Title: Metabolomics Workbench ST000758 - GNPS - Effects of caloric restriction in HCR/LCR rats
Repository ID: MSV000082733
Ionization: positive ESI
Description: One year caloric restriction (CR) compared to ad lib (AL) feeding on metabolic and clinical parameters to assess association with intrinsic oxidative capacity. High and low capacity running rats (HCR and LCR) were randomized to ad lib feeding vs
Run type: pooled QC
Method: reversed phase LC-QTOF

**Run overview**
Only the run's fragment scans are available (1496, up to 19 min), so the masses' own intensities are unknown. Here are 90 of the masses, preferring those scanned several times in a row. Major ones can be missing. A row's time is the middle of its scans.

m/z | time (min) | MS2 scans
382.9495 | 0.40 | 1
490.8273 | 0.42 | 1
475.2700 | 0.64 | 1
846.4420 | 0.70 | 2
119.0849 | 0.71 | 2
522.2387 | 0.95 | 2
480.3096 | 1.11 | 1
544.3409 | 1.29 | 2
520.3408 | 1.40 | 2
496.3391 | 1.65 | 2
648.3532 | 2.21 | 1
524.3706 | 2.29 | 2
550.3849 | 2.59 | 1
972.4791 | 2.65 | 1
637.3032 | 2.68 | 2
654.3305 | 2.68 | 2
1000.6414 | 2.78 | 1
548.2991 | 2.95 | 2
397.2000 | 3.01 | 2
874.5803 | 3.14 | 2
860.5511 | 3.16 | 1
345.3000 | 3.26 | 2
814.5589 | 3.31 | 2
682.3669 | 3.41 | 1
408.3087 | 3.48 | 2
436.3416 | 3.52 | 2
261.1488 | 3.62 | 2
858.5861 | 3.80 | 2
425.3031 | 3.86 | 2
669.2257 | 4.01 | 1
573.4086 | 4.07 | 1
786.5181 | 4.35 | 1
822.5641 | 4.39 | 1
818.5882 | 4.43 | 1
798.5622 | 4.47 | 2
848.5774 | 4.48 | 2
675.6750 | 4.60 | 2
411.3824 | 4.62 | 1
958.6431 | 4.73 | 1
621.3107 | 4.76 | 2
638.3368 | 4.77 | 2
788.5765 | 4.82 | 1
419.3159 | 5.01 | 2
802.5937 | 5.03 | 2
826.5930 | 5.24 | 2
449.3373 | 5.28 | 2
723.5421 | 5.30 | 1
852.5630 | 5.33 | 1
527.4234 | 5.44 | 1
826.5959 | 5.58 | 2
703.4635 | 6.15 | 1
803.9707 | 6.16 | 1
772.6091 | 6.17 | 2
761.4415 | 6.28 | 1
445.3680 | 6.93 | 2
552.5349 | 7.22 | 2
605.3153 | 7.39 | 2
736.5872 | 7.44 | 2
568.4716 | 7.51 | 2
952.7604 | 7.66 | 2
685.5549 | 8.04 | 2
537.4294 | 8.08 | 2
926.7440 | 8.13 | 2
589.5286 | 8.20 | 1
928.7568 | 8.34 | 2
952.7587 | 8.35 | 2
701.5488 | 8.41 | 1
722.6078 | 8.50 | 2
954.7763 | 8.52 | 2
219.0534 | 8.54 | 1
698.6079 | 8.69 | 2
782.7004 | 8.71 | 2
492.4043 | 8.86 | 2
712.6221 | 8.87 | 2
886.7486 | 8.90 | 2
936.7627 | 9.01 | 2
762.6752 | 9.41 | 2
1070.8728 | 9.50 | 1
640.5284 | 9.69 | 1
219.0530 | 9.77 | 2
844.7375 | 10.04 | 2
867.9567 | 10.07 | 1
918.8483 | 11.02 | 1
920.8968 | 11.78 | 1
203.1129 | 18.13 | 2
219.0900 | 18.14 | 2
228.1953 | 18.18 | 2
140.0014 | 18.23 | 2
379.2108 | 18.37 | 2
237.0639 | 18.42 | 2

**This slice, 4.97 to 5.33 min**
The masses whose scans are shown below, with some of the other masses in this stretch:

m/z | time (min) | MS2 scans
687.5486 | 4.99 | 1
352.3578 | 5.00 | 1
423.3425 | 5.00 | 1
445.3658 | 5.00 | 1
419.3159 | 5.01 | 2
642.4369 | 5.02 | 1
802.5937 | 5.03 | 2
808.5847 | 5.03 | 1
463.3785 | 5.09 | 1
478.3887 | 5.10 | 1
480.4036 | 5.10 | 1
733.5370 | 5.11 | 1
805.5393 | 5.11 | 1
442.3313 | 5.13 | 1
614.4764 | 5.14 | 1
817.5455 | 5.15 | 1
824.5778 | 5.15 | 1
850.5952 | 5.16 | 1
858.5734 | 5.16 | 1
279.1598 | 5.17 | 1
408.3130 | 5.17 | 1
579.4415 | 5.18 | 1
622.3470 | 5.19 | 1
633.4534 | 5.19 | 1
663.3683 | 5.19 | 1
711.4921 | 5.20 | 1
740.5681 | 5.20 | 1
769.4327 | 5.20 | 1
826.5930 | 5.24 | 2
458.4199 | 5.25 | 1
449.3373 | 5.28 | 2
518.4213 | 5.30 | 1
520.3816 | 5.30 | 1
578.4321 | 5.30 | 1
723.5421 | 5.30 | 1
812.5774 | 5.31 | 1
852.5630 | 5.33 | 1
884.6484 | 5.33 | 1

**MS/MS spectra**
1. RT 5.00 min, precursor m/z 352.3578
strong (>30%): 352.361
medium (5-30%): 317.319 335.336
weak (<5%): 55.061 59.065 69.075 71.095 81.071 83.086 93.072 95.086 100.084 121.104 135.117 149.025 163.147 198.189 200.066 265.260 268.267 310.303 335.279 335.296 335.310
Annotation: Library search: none. Formula: undetermined. By mass alone: 135.117 C10H15+, 95.086 C7H11+, 83.086 C6H11+.

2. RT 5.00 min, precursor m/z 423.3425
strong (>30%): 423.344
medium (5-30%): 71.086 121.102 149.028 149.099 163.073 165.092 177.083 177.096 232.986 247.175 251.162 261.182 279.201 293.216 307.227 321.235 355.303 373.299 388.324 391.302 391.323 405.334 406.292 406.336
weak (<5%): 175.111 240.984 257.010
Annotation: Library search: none. Formula: undetermined. Mass differences fit H2O to 405.334. By mass alone: 121.102 C9H13+, 71.086 C5H11+.

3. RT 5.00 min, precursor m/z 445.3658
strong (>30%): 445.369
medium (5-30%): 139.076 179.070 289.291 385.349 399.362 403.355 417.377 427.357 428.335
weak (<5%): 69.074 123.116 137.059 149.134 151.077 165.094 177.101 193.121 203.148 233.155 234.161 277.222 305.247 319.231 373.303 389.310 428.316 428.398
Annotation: Tentative composition C29H49O3+. A better scan would help confirm this.

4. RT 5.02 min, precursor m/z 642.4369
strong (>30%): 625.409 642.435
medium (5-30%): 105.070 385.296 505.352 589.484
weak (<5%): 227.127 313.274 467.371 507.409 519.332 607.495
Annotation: Tentative composition C38H60NO7+. Confidence 0.51.
Peak assignments: 105.070: C8H9+ | 385.296: C22H41O5+ | 505.352: C30H49O6+ | 625.409: C38H57O7+ | 642.435: precursor
Chance of each structure for C38H56O7 [M+NH4]+: CCCCCCCCCCCCCCCC(=O)OCC(O)C1OC(c2ccc(C)cc2)OC2COC(c3ccc(C)cc3)OC21 (in silico) (10%) | none of these (90%)

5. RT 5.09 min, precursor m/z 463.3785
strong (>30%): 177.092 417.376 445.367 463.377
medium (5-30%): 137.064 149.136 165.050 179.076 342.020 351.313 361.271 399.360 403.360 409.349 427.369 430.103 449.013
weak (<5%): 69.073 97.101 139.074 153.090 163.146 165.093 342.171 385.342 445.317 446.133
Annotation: Likely formula C29H50O4 ([M+H]+, ion C29H51O4+). A better scan would help confirm this. Confidence 0.71.
Peak assignments: 177.092: C11H13O2+ | 403.360: C27H47O2+ | 409.349: C29H45O+ | 417.376: C28H49O2+ | 445.367: C29H49O3+ | 463.377: precursor
Chance of each structure for C29H50O4 [M+H]+: Alpha-Tocospiro A, CC(=O)C1(O)C(C)=C(C)C(=O)C12CCC(C)(CCCC(C)CCCC(C)CCCC(C)C)O2 (20%) | CC(=O)C12OC(C)(CCCC(C)CCCC(C)CCCC(C)C)CCC1(O)C(=O)C(C)=C2C (8%) | CC1=C2CCC(C)(CCCC(C)CCCC(C)CCCC(C)C)OC23OC3(C)C(C)(O)C1=O (6%) | none of these (66%)

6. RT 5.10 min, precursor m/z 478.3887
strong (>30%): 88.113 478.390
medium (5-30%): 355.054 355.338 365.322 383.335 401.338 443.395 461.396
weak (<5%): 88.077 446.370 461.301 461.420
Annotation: Tentative composition C29H52NO4+. A better scan would help confirm this.

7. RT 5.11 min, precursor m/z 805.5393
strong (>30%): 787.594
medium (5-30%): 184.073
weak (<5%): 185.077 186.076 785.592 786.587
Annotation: Tentative composition C46H78O9P+. Another ion of the same compound would help confirm this. Much of the strong signal is not assigned to this ion.

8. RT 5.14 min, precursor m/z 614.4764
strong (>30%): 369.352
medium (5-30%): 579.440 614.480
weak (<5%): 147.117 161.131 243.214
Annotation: Likely formula C38H60O5 ([M+NH4]+, ion C38H64NO5+). Confidence 0.81. Likely class: Steroids and steroid derivatives.
Peak assignments: 369.352: C27H45+ | 579.440: C38H59O4+ | 614.480: precursor

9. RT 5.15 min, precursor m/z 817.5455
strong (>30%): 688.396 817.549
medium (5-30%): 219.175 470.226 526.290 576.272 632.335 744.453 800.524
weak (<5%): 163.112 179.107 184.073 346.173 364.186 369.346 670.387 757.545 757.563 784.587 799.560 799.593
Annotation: Tentative composition C48H73N4O7+. A better scan would help confirm this. Confidence 0.69.
Peak assignments: 163.112: C11H15O+ | 219.175: C15H23O+ | 364.186: C18H26N3O5+ | 526.290: C29H40N3O6+ | 576.272: C32H38N3O7+ | 632.335: C36H46N3O7+ | 688.396: C40H54N3O7+ | 800.524: C48H70N3O7+ | 817.549: precursor

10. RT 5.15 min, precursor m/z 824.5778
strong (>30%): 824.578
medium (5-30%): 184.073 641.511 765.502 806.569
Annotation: Tentatively the lipid PC 36:2;O (C44H84NO9P, [M+Na]+). Another ion of the same compound would help confirm this. Confidence 0.71.
Peak assignments: 765.502: C41H75NaO9P+ | 806.569: C44H82NNaO8P+ | 824.578: precursor

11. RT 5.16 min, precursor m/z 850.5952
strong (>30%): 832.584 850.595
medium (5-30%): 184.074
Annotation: Tentatively the lipid PC 40:6;O (C48H84NO9P, [M+H]+). Confidence 0.53.
Peak assignments: 184.074: C5H15NO4P+ | 832.584: C48H83NO8P+ | 850.595: precursor

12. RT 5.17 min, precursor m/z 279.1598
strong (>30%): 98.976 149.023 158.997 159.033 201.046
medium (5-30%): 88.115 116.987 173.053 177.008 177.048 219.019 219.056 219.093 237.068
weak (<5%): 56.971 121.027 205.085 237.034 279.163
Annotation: Likely calcium adduct ion: CaC10H27N2O4+. Confidence 0.73.

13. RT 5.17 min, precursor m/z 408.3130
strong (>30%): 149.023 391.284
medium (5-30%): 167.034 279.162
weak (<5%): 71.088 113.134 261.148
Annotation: Likely formula C24H38O4 ([M+NH4]+, ion C24H42NO4+). Confidence 0.87.
Peak assignments: 149.023: C8H5O3+ | 167.034: C8H7O4+ | 279.162: C16H23O4+ | 391.284: C24H39O4+

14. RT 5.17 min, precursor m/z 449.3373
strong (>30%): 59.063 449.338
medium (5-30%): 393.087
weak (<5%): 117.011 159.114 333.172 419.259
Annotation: Composition C26H45N2O4+; not identified further. Another ion of the same compound would help confirm this.

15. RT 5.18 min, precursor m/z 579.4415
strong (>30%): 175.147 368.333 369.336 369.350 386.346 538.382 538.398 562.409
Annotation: Tentative composition C38H59O4+. A better scan would help confirm this.

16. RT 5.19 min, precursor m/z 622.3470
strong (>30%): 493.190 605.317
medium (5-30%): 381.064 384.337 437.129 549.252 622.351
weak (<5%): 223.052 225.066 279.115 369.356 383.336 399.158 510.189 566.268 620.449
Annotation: Tentatively Bis (2,4-di-tert-butylphenyl) pentaerythritol diphosphite, CC(C)(C)c1ccc(OP2OCC3(CO2)COP(Oc2ccc(C(C)(C)C)cc2C(C)(C)C)OC3)c(C(C)(C)C)c1 (C33H50O6P2, [M+NH4]+). Confidence 0.69.
Peak assignments: 381.064: C17H19O6P2+ | 437.129: C21H27O6P2+ | 493.190: C25H35O6P2+ | 549.252: C29H43O6P2+ | 605.317: C33H51O6P2+ | 622.351: precursor
Chance of each structure for C33H50O6P2 [M+NH4]+: Bis (2,4-di-tert-butylphenyl) pentaerythritol diphosphite, CC(C)(C)c1ccc(OP2OCC3(CO2)COP(Oc2ccc(C(C)(C)C)cc2C(C)(C)C)OC3)c(C(C)(C)C)c1 (69%) | none of these (31%)

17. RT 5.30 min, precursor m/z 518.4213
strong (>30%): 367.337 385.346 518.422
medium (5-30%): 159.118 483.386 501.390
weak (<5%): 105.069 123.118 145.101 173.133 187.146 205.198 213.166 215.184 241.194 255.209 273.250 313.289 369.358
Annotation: Likely formula C32H52O4 ([M+NH4]+, ion C32H56NO4+). Confidence 0.98. Likely class: Steroids and steroid derivatives.
Peak assignments: 159.118: C12H15+ | 173.133: C13H17+ | 241.194: C18H25+ | 367.337: C27H43+ | 385.346: C27H45O+ | 483.386: C32H51O3+ | 518.422: precursor

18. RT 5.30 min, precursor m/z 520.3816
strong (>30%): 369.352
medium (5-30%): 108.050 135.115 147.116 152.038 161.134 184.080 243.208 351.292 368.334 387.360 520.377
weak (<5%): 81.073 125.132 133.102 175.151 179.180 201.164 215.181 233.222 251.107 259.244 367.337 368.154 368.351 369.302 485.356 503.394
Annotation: Tentative composition C31H54NO3S+. Confidence 0.66. Likely class: Steroids and steroid derivatives.
Peak assignments: 152.038: C4H10NO3S+ | 175.151: C10H23S+ | 184.080: C9H14NOS+ | 201.164: C15H21+ | 215.181: C16H23+ | 351.292: C22H39O3+ | 367.337: C27H43+ | 369.352: C27H45+

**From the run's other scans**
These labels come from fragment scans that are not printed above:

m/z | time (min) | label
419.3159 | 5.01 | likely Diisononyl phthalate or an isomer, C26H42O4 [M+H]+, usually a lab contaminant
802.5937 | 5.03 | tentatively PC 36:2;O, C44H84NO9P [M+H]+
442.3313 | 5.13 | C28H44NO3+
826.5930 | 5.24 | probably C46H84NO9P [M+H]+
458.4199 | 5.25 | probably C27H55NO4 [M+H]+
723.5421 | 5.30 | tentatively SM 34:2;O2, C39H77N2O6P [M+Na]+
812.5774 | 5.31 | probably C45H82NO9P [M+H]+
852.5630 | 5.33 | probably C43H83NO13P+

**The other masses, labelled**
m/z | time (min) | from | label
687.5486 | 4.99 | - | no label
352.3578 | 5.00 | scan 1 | no label
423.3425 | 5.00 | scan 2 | no label
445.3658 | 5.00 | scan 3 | tentatively C29H49O3+
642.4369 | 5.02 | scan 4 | tentatively C38H60NO7+
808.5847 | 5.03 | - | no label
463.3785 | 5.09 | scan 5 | probably C29H50O4 [M+H]+
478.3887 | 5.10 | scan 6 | tentatively C29H52NO4+
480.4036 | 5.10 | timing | probably [M+NH4]+ of the molecule that gives 463.3785 (C29H50O4)
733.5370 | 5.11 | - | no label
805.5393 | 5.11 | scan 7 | tentatively C46H78O9P+ (the spectrum may be mixed)
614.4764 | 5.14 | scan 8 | probably C38H60O5 [M+NH4]+
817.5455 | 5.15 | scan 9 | tentatively C48H73N4O7+
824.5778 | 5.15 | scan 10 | tentatively PC 36:2;O, C44H84NO9P [M+Na]+
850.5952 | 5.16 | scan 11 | tentatively PC 40:6;O, C48H84NO9P [M+H]+
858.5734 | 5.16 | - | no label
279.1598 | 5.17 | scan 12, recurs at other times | probably a calcium adduct ion (perhaps background, or a peak's tail)
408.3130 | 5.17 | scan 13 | probably C24H38O4 [M+NH4]+
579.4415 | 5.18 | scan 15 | tentatively C38H59O4+
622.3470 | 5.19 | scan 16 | tentatively Bis (2,4-di-tert-butylphenyl) pentaerythritol diphosphite, C33H50O6P2 [M+NH4]+, usually a lab contaminant
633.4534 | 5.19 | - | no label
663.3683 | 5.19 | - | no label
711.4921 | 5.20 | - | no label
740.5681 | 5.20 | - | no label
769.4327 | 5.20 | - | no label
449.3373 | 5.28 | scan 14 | probably C26H45N2O4+
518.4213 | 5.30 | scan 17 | probably C32H52O4 [M+NH4]+
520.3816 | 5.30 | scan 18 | tentatively C31H54NO3S+
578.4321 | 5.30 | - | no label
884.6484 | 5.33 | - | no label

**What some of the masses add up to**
- At 5.09 min, 2 masses probably come from one molecule, C29H50O4: 463.3785 [M+H]+ and 480.4036 [M+NH4]+.